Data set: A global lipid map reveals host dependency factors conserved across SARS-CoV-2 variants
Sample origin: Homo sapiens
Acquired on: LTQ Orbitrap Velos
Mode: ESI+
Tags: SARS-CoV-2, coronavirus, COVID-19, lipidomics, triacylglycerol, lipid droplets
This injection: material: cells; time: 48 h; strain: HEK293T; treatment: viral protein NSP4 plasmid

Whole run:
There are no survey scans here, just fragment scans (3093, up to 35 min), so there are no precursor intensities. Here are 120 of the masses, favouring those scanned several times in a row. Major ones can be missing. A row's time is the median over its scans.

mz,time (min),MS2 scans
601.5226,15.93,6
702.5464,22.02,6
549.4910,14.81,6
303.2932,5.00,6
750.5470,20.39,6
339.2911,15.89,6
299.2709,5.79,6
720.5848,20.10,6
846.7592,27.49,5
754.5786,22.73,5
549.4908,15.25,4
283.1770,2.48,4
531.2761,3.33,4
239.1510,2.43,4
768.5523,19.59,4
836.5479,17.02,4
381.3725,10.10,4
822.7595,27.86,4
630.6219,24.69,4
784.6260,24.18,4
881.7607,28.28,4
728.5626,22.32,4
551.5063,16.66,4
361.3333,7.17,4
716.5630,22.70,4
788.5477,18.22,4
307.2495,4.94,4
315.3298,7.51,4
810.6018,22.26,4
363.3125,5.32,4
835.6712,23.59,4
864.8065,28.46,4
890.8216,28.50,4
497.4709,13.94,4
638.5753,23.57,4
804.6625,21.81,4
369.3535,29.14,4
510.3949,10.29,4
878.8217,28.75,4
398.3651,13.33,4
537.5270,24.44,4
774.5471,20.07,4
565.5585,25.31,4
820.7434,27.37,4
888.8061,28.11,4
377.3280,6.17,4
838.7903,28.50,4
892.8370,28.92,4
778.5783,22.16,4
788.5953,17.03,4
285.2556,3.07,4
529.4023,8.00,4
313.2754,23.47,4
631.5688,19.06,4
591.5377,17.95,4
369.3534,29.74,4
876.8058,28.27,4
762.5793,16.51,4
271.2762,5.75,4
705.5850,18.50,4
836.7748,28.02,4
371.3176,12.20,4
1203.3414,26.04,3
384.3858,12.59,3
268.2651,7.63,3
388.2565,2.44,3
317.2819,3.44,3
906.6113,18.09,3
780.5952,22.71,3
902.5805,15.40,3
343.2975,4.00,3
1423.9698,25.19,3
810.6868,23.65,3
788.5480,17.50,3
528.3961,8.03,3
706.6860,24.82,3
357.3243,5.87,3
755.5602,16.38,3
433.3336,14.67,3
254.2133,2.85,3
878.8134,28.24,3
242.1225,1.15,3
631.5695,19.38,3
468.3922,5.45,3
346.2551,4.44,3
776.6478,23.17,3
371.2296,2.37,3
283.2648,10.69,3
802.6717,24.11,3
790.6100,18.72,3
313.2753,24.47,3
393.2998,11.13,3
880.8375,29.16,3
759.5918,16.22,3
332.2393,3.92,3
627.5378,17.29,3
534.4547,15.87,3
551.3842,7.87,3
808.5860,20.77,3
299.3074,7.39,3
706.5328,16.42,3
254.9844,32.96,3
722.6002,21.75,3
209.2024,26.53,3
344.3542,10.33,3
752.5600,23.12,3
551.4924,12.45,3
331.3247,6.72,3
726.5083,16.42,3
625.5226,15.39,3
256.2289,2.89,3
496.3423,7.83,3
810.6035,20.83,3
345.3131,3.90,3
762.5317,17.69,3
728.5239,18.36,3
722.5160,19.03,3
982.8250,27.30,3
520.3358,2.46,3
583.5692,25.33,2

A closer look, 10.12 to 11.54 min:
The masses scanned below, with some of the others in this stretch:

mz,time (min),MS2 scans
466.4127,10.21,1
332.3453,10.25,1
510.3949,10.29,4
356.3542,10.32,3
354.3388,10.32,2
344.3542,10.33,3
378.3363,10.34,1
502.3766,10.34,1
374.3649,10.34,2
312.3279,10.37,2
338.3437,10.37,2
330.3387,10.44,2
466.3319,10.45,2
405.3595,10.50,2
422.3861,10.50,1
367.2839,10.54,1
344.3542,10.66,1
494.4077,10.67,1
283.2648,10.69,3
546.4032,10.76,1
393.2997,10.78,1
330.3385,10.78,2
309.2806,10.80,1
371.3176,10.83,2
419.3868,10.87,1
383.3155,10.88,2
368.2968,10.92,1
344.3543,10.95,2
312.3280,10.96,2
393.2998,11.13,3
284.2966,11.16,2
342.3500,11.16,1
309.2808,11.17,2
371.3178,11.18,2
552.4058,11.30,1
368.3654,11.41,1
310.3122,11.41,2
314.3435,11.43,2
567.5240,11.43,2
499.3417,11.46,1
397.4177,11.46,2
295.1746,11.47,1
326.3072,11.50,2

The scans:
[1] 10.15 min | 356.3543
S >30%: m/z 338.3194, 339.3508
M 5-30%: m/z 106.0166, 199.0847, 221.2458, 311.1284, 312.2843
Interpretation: Ion C22H46NO2+, likely [M+H]+ of C22H45NO2; structure open. (p = 0.74)

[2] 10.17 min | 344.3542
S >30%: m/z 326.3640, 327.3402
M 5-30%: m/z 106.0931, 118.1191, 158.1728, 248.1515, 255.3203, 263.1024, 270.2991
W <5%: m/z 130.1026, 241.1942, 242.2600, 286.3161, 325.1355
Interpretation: Ion formula probably C21H46NO2+. Much of the strong signal is not assigned to this ion.

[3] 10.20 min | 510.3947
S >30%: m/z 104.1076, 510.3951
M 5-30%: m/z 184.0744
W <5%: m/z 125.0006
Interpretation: Likely the lipid LPC O-18:0 (C26H56NO6P, [M+H]+). (p = 0.75).
Assigned peaks:
  m/z 104.1076 C5H14NO+
  m/z 184.0744 C5H15NO4P+
  m/z 510.3951 C26H57NO6P+ (precursor)

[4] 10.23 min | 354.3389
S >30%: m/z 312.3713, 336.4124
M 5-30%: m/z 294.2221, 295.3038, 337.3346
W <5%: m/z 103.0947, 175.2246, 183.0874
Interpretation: Ion formula probably C22H44NO2+. A better scan would help confirm this. Much of the strong signal is not assigned to this ion.

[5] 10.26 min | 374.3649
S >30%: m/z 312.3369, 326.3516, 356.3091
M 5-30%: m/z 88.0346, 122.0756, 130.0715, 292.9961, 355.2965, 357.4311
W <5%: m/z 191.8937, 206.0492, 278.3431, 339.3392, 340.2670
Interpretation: Ion formula probably C22H48NO3+. Much of the strong signal is not assigned to this ion.

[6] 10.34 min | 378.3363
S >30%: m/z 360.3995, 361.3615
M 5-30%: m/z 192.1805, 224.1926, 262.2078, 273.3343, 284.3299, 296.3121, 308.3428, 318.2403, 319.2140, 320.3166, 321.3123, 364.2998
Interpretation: Composition C22H45NNaO2+; not identified further. Another ion of the same compound would help confirm this. Much of the strong signal is not assigned to this ion.

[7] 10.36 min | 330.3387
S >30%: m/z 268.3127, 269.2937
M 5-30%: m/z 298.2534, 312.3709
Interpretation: Ion formula probably C20H44NO2+. A better scan would help confirm this.

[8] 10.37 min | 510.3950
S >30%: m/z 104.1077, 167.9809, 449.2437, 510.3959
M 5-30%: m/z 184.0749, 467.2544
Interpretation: Ion formula probably C26H57NO6P+. A better scan would help confirm this. (p = 0.84).
Assigned peaks:
  m/z 104.1077 C5H14NO+
  m/z 184.0749 C5H15NO4P+
  m/z 510.3959 C26H57NO6P+ (precursor)

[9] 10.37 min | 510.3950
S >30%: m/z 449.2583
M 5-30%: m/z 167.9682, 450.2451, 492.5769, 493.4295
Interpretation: Ion formula probably C26H57NO6P+. Much of the strong signal is not assigned to this ion.

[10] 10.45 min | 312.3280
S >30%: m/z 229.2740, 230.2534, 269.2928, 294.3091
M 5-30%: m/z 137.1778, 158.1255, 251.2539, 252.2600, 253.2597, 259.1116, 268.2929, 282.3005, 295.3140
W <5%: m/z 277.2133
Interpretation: Ion formula probably C20H42NO+. A better scan would help confirm this. Much of the strong signal is not assigned to this ion.

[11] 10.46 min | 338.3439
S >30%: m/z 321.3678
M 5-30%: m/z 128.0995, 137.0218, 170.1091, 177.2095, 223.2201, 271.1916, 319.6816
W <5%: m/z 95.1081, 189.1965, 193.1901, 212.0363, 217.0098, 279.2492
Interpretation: Ion formula probably C22H44NO+. A better scan would help confirm this. Much of the strong signal is not assigned to this ion.

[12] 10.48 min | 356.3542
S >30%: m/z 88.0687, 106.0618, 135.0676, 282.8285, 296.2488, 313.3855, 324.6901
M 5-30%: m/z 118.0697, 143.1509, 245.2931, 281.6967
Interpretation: Ion formula probably C22H46NO2+.

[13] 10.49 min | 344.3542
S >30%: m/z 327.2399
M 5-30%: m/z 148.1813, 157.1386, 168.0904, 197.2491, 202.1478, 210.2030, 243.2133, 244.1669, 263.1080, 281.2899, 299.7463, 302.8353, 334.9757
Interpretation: Ion formula probably C21H46NO2+. Much of the strong signal is not assigned to this ion.

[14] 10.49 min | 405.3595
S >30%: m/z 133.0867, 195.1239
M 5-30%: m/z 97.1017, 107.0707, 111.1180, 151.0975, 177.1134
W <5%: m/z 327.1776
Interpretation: Ion C23H49O5+, likely [M+H]+ of C23H48O5; structure open. (p = 0.99).
Assigned peaks:
  m/z 97.1017 C7H13+
  m/z 107.0707 C4H11O3+
  m/z 111.1180 C8H15+
  m/z 151.0975 C6H15O4+
  m/z 195.1239 C8H19O5+

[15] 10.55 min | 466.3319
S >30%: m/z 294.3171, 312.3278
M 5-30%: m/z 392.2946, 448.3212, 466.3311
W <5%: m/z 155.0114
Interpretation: Ion C23H49NO6P+, likely [M+H]+ of C23H48NO6P; structure open. (p = 0.98).
Assigned peaks:
  m/z 155.0114 C3H8O5P+
  m/z 294.3171 C20H40N+ (C3H9O6P lost)
  m/z 312.3278 C20H42NO+ (C3H7O5P lost)
  m/z 392.2946 C20H43NO4P+ (C3H6O2 lost)
  m/z 448.3212 C23H47NO5P+ (H2O lost)
  m/z 466.3311 C23H49NO6P+ (precursor)

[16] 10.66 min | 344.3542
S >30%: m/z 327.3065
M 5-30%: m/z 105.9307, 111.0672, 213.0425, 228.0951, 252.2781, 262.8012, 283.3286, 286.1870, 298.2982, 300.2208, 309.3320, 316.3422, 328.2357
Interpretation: Ion formula probably C21H46NO2+. Much of the strong signal is not assigned to this ion.

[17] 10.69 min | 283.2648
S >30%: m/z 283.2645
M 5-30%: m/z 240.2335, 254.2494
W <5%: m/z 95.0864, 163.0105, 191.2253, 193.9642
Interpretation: Ion formula probably C18H35O2+. A better scan would help confirm this.

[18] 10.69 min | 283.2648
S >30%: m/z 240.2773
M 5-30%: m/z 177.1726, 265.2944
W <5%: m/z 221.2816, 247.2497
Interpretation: Ion formula probably C18H35O2+. A better scan would help confirm this. Much of the strong signal is not assigned to this ion.

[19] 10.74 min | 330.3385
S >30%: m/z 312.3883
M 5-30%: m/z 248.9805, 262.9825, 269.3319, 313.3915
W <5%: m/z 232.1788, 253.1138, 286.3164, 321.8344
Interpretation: Ion formula probably C20H44NO2+.

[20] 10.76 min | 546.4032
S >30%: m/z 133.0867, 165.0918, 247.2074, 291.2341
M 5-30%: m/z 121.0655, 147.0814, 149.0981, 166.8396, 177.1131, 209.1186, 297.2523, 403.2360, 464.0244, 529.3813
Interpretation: [M+NH4]+ of C29H52O8; a weak lead is CCCCCCCCCc1ccc(OCCOCCOCCOCCOCCOCCOCCO)cc1 or something close to it. (p = 0.51).
Assigned peaks:
  m/z 121.0655 C8H9O+
  m/z 147.0814 C10H11O+
  m/z 165.0918 C10H13O2+
  m/z 209.1186 C12H17O3+
  m/z 247.2074 C17H27O+
  m/z 291.2341 C19H31O2+
  m/z 403.2360 C20H35O8+ (C9H21N lost)
Ranked candidates for C29H52O8 [M+NH4]+:
  CCCCCCCCCc1ccc(OCCOCCOCCOCCOCCOCCOCCO)cc1: 0.21
  CCCCCCC(C)(C)c1ccc(OCCOCCOCCOCCOCCOCCOCCO)cc1: 0.17
  other: 0.62

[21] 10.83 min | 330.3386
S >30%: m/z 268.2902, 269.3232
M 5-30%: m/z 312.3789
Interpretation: Composition C20H44NO2+; not identified further. A better scan would help confirm this. Much of the strong signal is not assigned to this ion.

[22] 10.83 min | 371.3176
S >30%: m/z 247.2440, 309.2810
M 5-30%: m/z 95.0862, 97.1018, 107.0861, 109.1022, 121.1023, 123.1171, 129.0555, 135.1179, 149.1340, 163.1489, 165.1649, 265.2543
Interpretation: Ion C22H43O4+, likely [M+H]+ of C22H42O4; structure open. (p = 0.99).
Assigned peaks:
  m/z 95.0862 C7H11+
  m/z 97.1018 C7H13+
  m/z 107.0861 C8H11+
  m/z 109.1022 C8H13+
  m/z 121.1023 C9H13+
  m/z 123.1171 C9H15+
  m/z 129.0555 C6H9O3+
  m/z 135.1179 C10H15+
  m/z 149.1340 C11H17+
  m/z 163.1489 C12H19+
  m/z 165.1649 C12H21+
  m/z 265.2543 C18H33O+ (C4H10O3 lost)
  m/z 309.2810 C20H37O2+ (C2H6O2 lost)
Ranked candidates for C22H42O4 [M+H]+:
  2-(2-hydroxyethoxy)ethyl (Z)-octadec-9-enoate, CCCCCCCCC=CCCCCCCCC(=O)OCCOCCO: 0.48
  other: 0.52

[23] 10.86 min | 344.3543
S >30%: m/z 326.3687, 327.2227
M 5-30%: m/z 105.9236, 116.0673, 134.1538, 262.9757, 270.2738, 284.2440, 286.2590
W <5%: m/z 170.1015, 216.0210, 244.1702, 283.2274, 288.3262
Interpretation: Ion formula probably C21H46NO2+. A better scan would help confirm this. Much of the strong signal is not assigned to this ion.

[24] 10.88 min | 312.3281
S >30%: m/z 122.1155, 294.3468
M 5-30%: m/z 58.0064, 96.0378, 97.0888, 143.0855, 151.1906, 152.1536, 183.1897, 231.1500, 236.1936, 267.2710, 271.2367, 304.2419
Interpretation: Ion formula probably C20H42NO+. A better scan would help confirm this. Much of the strong signal is not assigned to this ion.

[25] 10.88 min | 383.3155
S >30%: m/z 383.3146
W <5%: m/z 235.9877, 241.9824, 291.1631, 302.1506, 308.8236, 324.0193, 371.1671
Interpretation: Composition C21H44NaO4+; not identified further. Another ion of the same compound would help confirm this.

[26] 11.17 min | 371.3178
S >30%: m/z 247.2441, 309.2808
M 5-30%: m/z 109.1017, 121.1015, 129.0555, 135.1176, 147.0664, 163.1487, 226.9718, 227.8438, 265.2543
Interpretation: Ion C22H43O4+, likely [M+H]+ of C22H42O4; structure open. (p = 0.96).
Assigned peaks:
  m/z 109.1017 C8H13+
  m/z 121.1015 C9H13+
  m/z 129.0555 C6H9O3+
  m/z 135.1176 C10H15+
  m/z 147.0664 C6H11O4+
  m/z 163.1487 C12H19+
  m/z 265.2543 C18H33O+ (C4H10O3 lost)
  m/z 309.2808 C20H37O2+ (C2H6O2 lost)
Ranked candidates for C22H42O4 [M+H]+:
  2-(2-hydroxyethoxy)ethyl (Z)-octadec-9-enoate, CCCCCCCCC=CCCCCCCCC(=O)OCCOCCO: 0.48
  other: 0.52

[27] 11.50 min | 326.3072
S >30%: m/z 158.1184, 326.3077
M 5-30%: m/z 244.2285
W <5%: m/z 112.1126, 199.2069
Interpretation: Ion C20H40NO2+, likely [M+H]+ of C20H39NO2; structure open. (p = 0.71).
Assigned peaks:
  m/z 158.1184 C8H16NO2+ (C12H24 lost)
  m/z 199.2069 C13H27O+ (C7H13NO lost)
  m/z 244.2285 C14H30NO2+ (C6H10 lost)
  m/z 326.3077 C20H40NO2+ (precursor)

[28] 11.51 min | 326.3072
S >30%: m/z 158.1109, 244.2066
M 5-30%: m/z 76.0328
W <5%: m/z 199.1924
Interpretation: Composition C20H40NO2+; not identified further. Much of the strong signal is not assigned to this ion.

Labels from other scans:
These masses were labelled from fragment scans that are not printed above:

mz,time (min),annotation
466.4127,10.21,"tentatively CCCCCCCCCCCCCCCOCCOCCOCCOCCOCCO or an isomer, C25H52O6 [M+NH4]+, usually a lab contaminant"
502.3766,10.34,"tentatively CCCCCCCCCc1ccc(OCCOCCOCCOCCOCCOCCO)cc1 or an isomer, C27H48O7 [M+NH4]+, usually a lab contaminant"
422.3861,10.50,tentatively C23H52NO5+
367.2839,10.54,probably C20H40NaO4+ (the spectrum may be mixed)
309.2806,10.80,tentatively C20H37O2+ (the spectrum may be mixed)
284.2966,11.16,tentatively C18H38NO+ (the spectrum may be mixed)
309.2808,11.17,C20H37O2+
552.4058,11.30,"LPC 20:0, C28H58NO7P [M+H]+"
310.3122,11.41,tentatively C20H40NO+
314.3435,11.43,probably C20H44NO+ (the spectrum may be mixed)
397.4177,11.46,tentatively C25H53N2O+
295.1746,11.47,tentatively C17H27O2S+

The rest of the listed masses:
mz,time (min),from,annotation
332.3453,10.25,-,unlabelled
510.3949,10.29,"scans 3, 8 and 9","likely LPC O-18:0, C26H56NO6P [M+H]+"
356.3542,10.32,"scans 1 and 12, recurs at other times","probably C22H45NO2 [M+H]+ (perhaps background, or a peak's tail)"
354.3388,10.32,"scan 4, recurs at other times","tentatively C22H44NO2+ (the spectrum may be mixed) (perhaps background, or a peak's tail)"
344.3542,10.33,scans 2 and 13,tentatively C21H46NO2+ (the spectrum may be mixed)
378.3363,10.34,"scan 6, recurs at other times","probably C22H45NNaO2+ (the spectrum may be mixed) (perhaps background, or a peak's tail)"
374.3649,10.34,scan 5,tentatively C22H48NO3+ (the spectrum may be mixed)
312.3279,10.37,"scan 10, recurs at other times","tentatively C20H42NO+ (the spectrum may be mixed) (perhaps background, or a peak's tail)"
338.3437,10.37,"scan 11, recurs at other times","tentatively C22H44NO+ (the spectrum may be mixed) (perhaps background, or a peak's tail)"
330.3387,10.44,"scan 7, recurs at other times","tentatively C20H44NO2+ (perhaps background, or a peak's tail)"
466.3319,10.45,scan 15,probably C23H48NO6P [M+H]+
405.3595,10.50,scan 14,probably C23H48O5 [M+H]+
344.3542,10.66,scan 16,tentatively C21H46NO2+ (the spectrum may be mixed)
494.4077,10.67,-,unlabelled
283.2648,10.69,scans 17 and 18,tentatively C18H35O2+
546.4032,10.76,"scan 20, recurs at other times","tentatively CCCCCCCCCc1ccc(OCCOCCOCCOCCOCCOCCOCCO)cc1 or an isomer, C29H52O8 [M+NH4]+, usually a lab contaminant (perhaps background, or a peak's tail)"
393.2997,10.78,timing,probably [M+Na]+ of the molecule that gives 371.3176 (C22H42O4)
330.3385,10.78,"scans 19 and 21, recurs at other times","tentatively C20H44NO2+ (perhaps background, or a peak's tail)"
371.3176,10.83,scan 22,probably C22H42O4 [M+H]+
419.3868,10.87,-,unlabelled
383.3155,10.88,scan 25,probably C21H44NaO4+
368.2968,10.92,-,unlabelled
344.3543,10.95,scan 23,tentatively C21H46NO2+ (the spectrum may be mixed)
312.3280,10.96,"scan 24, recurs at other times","tentatively C20H42NO+ (the spectrum may be mixed) (perhaps background, or a peak's tail)"
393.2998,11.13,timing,probably [M+Na]+ of the molecule that gives 371.3178 (C22H42O4)
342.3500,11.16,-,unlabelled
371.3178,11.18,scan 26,probably C22H42O4 [M+H]+
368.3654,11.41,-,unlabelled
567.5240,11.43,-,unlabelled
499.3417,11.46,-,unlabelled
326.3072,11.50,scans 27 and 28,probably C20H39NO2 [M+H]+

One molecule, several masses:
- At 10.83 min, 2 masses probably come from one molecule, C22H42O4: 371.3176 [M+H]+ and 393.2997 [M+Na]+.
- At 11.18 min, 2 masses probably come from one molecule, C22H42O4: 371.3178 [M+H]+ and 393.2998 [M+Na]+.